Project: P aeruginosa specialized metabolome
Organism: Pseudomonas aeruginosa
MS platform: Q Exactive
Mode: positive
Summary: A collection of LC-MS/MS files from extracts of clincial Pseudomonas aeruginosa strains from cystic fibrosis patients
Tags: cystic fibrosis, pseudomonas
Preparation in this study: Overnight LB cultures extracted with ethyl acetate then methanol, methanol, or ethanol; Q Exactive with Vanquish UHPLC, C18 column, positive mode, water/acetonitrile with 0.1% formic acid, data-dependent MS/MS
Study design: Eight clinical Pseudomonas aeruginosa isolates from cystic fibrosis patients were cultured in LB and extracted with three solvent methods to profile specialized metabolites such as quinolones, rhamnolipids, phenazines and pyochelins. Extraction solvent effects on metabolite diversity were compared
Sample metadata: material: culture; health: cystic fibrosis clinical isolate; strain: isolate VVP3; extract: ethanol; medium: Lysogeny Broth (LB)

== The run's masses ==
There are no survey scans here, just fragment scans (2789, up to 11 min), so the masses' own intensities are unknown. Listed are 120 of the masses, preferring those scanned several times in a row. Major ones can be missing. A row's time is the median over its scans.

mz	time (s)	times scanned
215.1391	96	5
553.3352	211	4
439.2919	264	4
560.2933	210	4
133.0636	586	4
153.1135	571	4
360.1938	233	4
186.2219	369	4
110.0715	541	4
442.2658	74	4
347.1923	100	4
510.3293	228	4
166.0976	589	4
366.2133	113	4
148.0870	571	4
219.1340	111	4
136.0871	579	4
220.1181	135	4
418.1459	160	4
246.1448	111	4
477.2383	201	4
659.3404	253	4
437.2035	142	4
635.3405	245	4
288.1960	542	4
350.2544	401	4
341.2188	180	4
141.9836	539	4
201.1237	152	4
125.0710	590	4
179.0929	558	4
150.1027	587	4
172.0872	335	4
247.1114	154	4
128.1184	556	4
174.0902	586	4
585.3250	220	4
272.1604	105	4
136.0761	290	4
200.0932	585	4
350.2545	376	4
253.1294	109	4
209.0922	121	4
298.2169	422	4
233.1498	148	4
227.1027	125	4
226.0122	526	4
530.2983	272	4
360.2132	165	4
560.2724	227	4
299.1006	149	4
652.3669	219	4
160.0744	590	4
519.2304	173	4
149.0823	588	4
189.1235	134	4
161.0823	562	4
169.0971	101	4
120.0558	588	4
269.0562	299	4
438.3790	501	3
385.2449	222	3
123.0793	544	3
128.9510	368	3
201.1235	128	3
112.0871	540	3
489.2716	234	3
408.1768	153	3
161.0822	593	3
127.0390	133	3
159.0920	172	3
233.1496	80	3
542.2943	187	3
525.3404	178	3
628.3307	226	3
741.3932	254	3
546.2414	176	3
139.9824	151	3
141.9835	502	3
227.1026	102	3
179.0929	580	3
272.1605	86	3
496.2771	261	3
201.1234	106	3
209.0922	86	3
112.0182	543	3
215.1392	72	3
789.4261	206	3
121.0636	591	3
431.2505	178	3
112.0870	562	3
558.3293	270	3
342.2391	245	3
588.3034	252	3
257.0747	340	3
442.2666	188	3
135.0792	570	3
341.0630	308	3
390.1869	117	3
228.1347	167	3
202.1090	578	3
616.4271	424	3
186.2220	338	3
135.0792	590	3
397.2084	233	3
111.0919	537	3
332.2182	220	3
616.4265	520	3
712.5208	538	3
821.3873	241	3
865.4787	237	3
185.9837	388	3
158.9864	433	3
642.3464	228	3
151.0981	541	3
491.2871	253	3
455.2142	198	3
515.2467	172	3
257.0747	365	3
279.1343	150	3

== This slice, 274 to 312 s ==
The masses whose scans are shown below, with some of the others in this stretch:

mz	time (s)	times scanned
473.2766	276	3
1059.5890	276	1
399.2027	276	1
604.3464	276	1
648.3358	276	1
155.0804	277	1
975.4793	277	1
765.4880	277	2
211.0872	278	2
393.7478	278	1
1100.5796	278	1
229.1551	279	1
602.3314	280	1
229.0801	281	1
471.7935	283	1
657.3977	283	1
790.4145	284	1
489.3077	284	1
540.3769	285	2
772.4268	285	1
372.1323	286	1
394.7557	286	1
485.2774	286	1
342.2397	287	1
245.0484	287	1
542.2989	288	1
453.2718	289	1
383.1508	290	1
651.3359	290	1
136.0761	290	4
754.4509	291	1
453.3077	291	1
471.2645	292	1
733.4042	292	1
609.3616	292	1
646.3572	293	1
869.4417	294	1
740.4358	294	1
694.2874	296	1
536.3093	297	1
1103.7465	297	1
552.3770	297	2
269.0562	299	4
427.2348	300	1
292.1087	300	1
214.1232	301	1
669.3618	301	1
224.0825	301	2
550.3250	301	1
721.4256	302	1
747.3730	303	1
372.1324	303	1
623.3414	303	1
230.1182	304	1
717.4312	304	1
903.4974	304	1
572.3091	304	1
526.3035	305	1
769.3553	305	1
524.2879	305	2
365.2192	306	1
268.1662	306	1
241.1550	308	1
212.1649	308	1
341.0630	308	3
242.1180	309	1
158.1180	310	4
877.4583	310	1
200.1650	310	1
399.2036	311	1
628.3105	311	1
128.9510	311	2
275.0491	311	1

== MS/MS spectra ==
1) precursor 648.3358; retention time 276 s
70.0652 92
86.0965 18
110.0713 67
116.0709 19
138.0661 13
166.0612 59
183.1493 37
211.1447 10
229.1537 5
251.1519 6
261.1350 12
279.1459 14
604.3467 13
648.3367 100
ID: Neutral losses: CO2 to 604.3467. By mass alone: 138.0661 C6H8N3O+, 116.0709 C5H10NO2+, 110.0713 C5H8N3+, 86.0965 C5H12N+, 70.0652 C4H8N+. Commonly read as 110.0713 (histidine immonium), 86.0965 (leucine or isoleucine immonium), 70.0652 (proline immonium), though other structures fit.

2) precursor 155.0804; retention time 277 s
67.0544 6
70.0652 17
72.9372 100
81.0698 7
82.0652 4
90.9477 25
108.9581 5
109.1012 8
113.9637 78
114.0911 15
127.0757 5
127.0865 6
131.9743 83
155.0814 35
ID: By mass alone: 127.0865 C6H11N2O+, 127.0757 C7H11O2+, 81.0698 C6H9+, 70.0652 C4H8N+, 67.0544 C5H7+. Commonly read as 70.0652 (proline immonium), though other structures fit.

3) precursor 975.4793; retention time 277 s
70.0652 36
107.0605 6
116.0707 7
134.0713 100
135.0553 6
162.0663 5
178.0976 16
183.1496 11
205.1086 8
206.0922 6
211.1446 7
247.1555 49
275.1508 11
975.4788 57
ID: By mass alone: 134.0713 C7H8N3+, 116.0707 C5H10NO2+, 107.0605 C6H7N2+, 70.0652 C4H8N+. Commonly read as 70.0652 (proline immonium), though other structures fit.

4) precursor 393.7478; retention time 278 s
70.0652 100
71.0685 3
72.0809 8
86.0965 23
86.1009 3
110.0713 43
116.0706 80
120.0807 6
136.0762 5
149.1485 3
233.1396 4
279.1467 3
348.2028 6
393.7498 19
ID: By mass alone: 116.0706 C5H10NO2+, 110.0713 C5H8N3+, 86.0965 C5H12N+, 72.0809 C4H10N+, 70.0652 C4H8N+. Commonly read as 110.0713 (histidine immonium), 86.0965 (leucine or isoleucine immonium), 70.0652 (proline immonium), though other structures fit.

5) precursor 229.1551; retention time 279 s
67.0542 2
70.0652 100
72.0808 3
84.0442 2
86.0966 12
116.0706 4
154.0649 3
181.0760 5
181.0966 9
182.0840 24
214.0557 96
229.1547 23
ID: Fragment formulas: 181.0966 C9H13N2O2+, 86.0966 C5H12N+, 70.0652 C4H8N+. Ion formula probably C11H21N2O3+. Possibly formed in the source.

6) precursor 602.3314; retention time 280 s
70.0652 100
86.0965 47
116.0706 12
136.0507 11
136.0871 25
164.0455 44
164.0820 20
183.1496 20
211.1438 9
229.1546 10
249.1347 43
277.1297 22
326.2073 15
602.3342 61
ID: By mass alone: 136.0871 C7H10N3+, 116.0706 C5H10NO2+, 86.0965 C5H12N+, 70.0652 C4H8N+. Commonly read as 86.0965 (leucine or isoleucine immonium), 70.0652 (proline immonium), though other structures fit.

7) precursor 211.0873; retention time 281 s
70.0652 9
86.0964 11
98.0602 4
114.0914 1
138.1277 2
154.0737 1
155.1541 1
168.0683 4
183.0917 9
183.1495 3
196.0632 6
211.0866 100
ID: Neutral losses: CO to 183.0917. The ion is C13H11N2O+.

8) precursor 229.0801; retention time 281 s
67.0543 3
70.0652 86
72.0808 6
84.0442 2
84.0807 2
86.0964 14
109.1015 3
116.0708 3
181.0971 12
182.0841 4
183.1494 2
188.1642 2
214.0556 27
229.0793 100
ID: By mass alone: 86.0964 C5H12N+, 72.0808 C4H10N+, 70.0652 C4H8N+. Commonly read as 86.0964 (leucine or isoleucine immonium), 70.0652 (proline immonium), though other structures fit. Formula candidates: C13H13N2S+ 0.83. If right, neutral C13H12N2S, [M+H]+.

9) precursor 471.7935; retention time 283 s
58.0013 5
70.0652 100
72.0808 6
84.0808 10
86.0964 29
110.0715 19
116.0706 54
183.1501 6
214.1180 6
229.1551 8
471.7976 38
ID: By mass alone: 116.0706 C5H10NO2+, 110.0715 C5H8N3+, 86.0964 C5H12N+, 84.0808 C5H10N+, 70.0652 C4H8N+. Commonly read as 110.0715 (histidine immonium), 86.0964 (leucine or isoleucine immonium), 70.0652 (proline immonium), though other structures fit.

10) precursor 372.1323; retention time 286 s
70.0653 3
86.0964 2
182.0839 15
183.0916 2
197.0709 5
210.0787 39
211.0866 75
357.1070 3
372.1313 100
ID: Neutral losses: C6H10O5 to 210.0787. Formula candidates: C20H19N3NaO3+ 0.17.

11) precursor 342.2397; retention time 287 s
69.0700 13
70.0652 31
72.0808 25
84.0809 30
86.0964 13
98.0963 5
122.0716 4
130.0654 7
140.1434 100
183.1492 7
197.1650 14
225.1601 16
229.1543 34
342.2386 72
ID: Likely formula C17H31N3O4 ([M+H]+, ion C17H32N3O4+). Estimated probability 0.84. Class: Carboxylic acids and derivatives.

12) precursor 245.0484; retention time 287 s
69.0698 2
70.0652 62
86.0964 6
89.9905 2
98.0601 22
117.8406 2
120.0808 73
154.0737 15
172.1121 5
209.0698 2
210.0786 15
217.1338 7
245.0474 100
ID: Unknown.

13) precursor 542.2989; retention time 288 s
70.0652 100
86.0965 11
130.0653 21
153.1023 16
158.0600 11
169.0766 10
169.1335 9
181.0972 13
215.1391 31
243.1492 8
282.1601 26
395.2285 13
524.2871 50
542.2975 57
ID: Neutral losses: H2O to 524.2871. By mass alone: 169.0766 C11H9N2+, 153.1023 C8H13N2O+, 130.0653 C9H8N+, 86.0965 C5H12N+, 70.0652 C4H8N+. Commonly read as 130.0653 (indole methylene), 70.0652 (proline immonium), though other structures fit. Formula candidates: C28H40N5O6+ 0.23.

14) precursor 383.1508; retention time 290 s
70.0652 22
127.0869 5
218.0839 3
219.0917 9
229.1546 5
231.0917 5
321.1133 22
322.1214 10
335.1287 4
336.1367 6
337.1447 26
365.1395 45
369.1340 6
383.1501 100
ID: Neutral losses: H2O to 365.1395, CH2O2 to 337.1447. Fragment formulas: 365.1395 C23H17N4O+, 337.1447 C22H17N4+. Likely formula C23H18N4O2 ([M+H]+, ion C23H19N4O2+). Estimated probability 0.71.

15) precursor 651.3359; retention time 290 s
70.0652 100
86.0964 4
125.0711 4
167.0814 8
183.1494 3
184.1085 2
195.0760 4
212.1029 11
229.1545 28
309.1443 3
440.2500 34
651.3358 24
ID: By mass alone: 167.0814 C8H11N2O2+, 70.0652 C4H8N+. Commonly read as 70.0652 (proline immonium), though other structures fit. Formula candidates: C30H47N6O10+ 0.10.

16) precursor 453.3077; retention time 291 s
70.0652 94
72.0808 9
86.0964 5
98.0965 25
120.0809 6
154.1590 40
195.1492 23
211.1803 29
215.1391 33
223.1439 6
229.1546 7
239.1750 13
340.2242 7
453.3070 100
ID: Likely formula C23H40N4O5 ([M+H]+, ion C23H41N4O5+). A better scan would help confirm this. Estimated probability 0.88.

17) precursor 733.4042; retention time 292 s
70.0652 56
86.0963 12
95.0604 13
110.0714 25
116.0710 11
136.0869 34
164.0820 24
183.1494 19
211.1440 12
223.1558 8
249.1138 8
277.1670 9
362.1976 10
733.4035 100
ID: By mass alone: 136.0869 C7H10N3+, 110.0714 C5H8N3+, 95.0604 C5H7N2+, 86.0963 C5H12N+, 70.0652 C4H8N+. Commonly read as 110.0714 (histidine immonium), 86.0963 (leucine or isoleucine immonium), 70.0652 (proline immonium), though other structures fit.

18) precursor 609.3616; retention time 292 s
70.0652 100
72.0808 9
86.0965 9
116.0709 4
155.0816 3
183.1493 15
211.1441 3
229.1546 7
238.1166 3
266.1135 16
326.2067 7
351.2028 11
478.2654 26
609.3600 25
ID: Ion formula probably C29H49N6O8+. Estimated probability 0.82.

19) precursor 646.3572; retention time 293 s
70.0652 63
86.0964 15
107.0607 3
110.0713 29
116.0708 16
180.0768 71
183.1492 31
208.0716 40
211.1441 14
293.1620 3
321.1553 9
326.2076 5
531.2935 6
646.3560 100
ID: By mass alone: 116.0708 C5H10NO2+, 110.0713 C5H8N3+, 86.0964 C5H12N+, 70.0652 C4H8N+. Commonly read as 110.0713 (histidine immonium), 86.0964 (leucine or isoleucine immonium), 70.0652 (proline immonium), though other structures fit.

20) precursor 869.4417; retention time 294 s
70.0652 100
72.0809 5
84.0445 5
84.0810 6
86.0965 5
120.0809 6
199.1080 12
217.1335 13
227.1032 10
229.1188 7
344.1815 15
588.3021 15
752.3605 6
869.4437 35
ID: Fragments: 344.1815 C15H26N3O6+, 70.0652 C4H8N+. Likely formula C42H60N8O12 ([M+H]+, ion C42H61N8O12+). Estimated probability 0.71.

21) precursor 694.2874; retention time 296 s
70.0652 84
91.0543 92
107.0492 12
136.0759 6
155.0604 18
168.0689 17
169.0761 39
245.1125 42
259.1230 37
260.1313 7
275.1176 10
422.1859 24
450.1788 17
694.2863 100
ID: By mass alone: 136.0759 C8H10NO+, 107.0492 C7H7O+, 91.0543 C7H7+, 70.0652 C4H8N+. Commonly read as 91.0543 (benzyl or tropylium), 70.0652 (proline immonium), though other structures fit.

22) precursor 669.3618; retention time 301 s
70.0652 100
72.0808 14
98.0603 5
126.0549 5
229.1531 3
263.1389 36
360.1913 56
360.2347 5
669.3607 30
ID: By mass alone: 126.0549 C6H8NO2+, 72.0808 C4H10N+, 70.0652 C4H8N+. Commonly read as 70.0652 (proline immonium), though other structures fit.

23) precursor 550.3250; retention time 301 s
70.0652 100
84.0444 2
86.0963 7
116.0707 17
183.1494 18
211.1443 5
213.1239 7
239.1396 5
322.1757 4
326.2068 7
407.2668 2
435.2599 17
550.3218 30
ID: By mass alone: 116.0707 C5H10NO2+, 86.0963 C5H12N+, 70.0652 C4H8N+. Commonly read as 70.0652 (proline immonium), though other structures fit.

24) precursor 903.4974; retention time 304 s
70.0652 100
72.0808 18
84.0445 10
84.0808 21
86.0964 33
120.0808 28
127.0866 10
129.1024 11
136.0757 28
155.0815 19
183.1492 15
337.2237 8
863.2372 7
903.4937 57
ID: By mass alone: 136.0757 C8H10NO+, 120.0808 C8H10N+, 86.0964 C5H12N+, 84.0808 C5H10N+, 70.0652 C4H8N+. Commonly read as 136.0757 (tyrosine immonium), 120.0808 (phenylalanine immonium), 86.0964 (leucine or isoleucine immonium), though other structures fit.

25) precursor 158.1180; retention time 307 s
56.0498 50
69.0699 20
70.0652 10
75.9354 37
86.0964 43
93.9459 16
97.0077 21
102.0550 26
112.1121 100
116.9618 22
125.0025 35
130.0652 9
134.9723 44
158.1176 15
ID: Neutral losses: CH2O2 to 112.1121, C4H8 to 102.0550. Likely formula C8H15NO2 ([M+H]+, ion C8H16NO2+). Estimated probability 0.80. Class: Carboxylic acids and derivatives.

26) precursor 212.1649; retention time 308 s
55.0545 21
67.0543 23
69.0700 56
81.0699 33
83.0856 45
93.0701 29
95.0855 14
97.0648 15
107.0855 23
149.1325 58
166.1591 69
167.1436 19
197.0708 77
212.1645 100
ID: Neutral losses: CH3NO to 167.1436, CH2O2 to 166.1591. Assigned product ions: 166.1591 C11H20N+, 149.1325 C11H17+. The ion is C12H22NO2+. Estimated probability 1.00.
Ranked candidates: azacyclotridecane-2,13-dione, O=C1CCCCCCCCCCC(=O)N1 as [M+H]+: 0.16; 12-amino-12-oxododecanoic acid, NC(=O)CCCCCCCCCCC(=O)O as [M+H-H2O]+ (in silico): 0.09; none of these: 0.75

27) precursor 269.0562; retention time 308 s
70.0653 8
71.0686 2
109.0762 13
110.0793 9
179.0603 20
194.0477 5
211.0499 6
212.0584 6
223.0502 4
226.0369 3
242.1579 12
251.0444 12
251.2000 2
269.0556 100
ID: Neutral losses: H2O to 251.0444, CH2O2 to 223.0502. [M+H]+ of C14H8N2O4; best candidate, uncertain: Phenazine-1,6-dicarboxylic acid, O=C(O)c1cccc2nc3c(C(=O)O)cccc3nc12. Estimated probability 0.54. Class: Diazanaphthalenes.
Ranked candidates for C14H8N2O4 [M+H]+: Phenazine-1,6-dicarboxylic acid, O=C(O)c1cccc2nc3c(C(=O)O)cccc3nc12: 0.54; phenazine-1,9-dicarboxylic acid, O=C(O)c1cccc2nc3cccc(C(=O)O)c3nc12: 0.04; 6-formyloxyphenazine-1-carboxylic acid, O=COc1cccc2nc3c(C(=O)O)cccc3nc12: 0.03; none of these: 0.39

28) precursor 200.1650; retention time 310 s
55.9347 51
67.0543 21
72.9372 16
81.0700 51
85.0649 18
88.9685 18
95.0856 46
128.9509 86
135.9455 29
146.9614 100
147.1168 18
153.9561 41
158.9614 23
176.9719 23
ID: Fragment formulas: 147.1168 C11H15+, 95.0856 C7H11+, 85.0649 C5H9O+, 81.0700 C6H9+, 67.0543 C5H7+. Ion formula probably C11H22NO2+. Some main peaks are unassigned, so the spectrum may be mixed.

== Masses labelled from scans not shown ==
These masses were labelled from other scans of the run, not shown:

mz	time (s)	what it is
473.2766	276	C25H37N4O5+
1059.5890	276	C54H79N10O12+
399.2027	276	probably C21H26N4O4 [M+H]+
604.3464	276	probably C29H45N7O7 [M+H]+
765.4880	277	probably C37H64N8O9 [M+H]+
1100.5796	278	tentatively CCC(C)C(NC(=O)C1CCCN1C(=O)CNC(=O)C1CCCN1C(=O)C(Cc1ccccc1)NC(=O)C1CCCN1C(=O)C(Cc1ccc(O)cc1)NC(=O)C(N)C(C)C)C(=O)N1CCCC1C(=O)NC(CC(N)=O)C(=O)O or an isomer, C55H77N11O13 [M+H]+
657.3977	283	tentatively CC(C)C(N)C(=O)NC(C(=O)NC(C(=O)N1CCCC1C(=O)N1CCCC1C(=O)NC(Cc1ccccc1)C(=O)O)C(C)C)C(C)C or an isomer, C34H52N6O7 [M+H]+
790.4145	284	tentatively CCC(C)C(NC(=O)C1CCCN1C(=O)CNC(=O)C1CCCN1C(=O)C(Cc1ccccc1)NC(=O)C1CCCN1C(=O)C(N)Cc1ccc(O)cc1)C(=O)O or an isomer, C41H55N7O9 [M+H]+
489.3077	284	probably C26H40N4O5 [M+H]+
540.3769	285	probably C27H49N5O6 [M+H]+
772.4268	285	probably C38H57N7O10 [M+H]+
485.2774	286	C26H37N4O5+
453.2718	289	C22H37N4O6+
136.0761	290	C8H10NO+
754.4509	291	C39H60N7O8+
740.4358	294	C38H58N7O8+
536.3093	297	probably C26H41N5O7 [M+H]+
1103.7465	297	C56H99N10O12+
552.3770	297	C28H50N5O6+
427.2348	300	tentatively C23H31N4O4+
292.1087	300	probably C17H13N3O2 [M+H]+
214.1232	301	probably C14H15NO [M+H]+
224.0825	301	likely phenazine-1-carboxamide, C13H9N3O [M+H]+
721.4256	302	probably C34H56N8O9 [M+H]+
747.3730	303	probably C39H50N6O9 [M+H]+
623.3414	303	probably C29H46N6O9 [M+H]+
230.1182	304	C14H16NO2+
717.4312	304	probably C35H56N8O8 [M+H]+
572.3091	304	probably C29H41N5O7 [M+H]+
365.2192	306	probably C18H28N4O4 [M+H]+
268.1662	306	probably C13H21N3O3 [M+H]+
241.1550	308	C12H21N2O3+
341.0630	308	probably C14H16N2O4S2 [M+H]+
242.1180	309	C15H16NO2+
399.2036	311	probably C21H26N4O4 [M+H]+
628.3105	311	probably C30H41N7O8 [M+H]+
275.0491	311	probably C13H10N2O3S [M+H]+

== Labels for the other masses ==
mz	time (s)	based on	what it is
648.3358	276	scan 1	unknown
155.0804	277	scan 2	unknown
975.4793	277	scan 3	unknown
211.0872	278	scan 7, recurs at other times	probably C13H11N2O+ (perhaps background, or a peak's tail)
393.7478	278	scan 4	unknown
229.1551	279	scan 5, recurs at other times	tentatively C11H21N2O3+ (perhaps background, or a peak's tail)
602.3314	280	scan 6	unknown
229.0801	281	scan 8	unknown
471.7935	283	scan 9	unknown
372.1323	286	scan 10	unknown
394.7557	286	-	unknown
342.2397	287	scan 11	probably C17H31N3O4 [M+H]+
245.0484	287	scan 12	unknown
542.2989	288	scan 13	unknown
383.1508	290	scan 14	probably C23H18N4O2 [M+H]+
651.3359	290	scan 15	unknown
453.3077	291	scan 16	probably C23H40N4O5 [M+H]+
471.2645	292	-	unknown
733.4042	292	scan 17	unknown
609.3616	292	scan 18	tentatively C29H49N6O8+
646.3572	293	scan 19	unknown
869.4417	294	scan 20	probably C42H60N8O12 [M+H]+
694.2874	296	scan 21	unknown
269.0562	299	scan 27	tentatively Phenazine-1,6-dicarboxylic acid, C14H8N2O4 [M+H]+
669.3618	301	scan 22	unknown
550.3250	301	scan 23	unknown
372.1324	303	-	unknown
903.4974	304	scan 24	unknown
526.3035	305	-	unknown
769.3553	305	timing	probably [M+Na]+ of the molecule that gives 747.3730 (C39H50N6O9)
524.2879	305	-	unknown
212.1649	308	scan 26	C12H22NO2+
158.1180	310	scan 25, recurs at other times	probably C8H15NO2 [M+H]+ (perhaps background, or a peak's tail)
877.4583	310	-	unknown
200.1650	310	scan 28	tentatively C11H22NO2+ (the spectrum may be mixed)
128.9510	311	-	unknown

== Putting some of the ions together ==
- At 303 s, 2 masses probably come from one molecule, C39H50N6O9: 747.3730 [M+H]+ and 769.3553 [M+Na]+.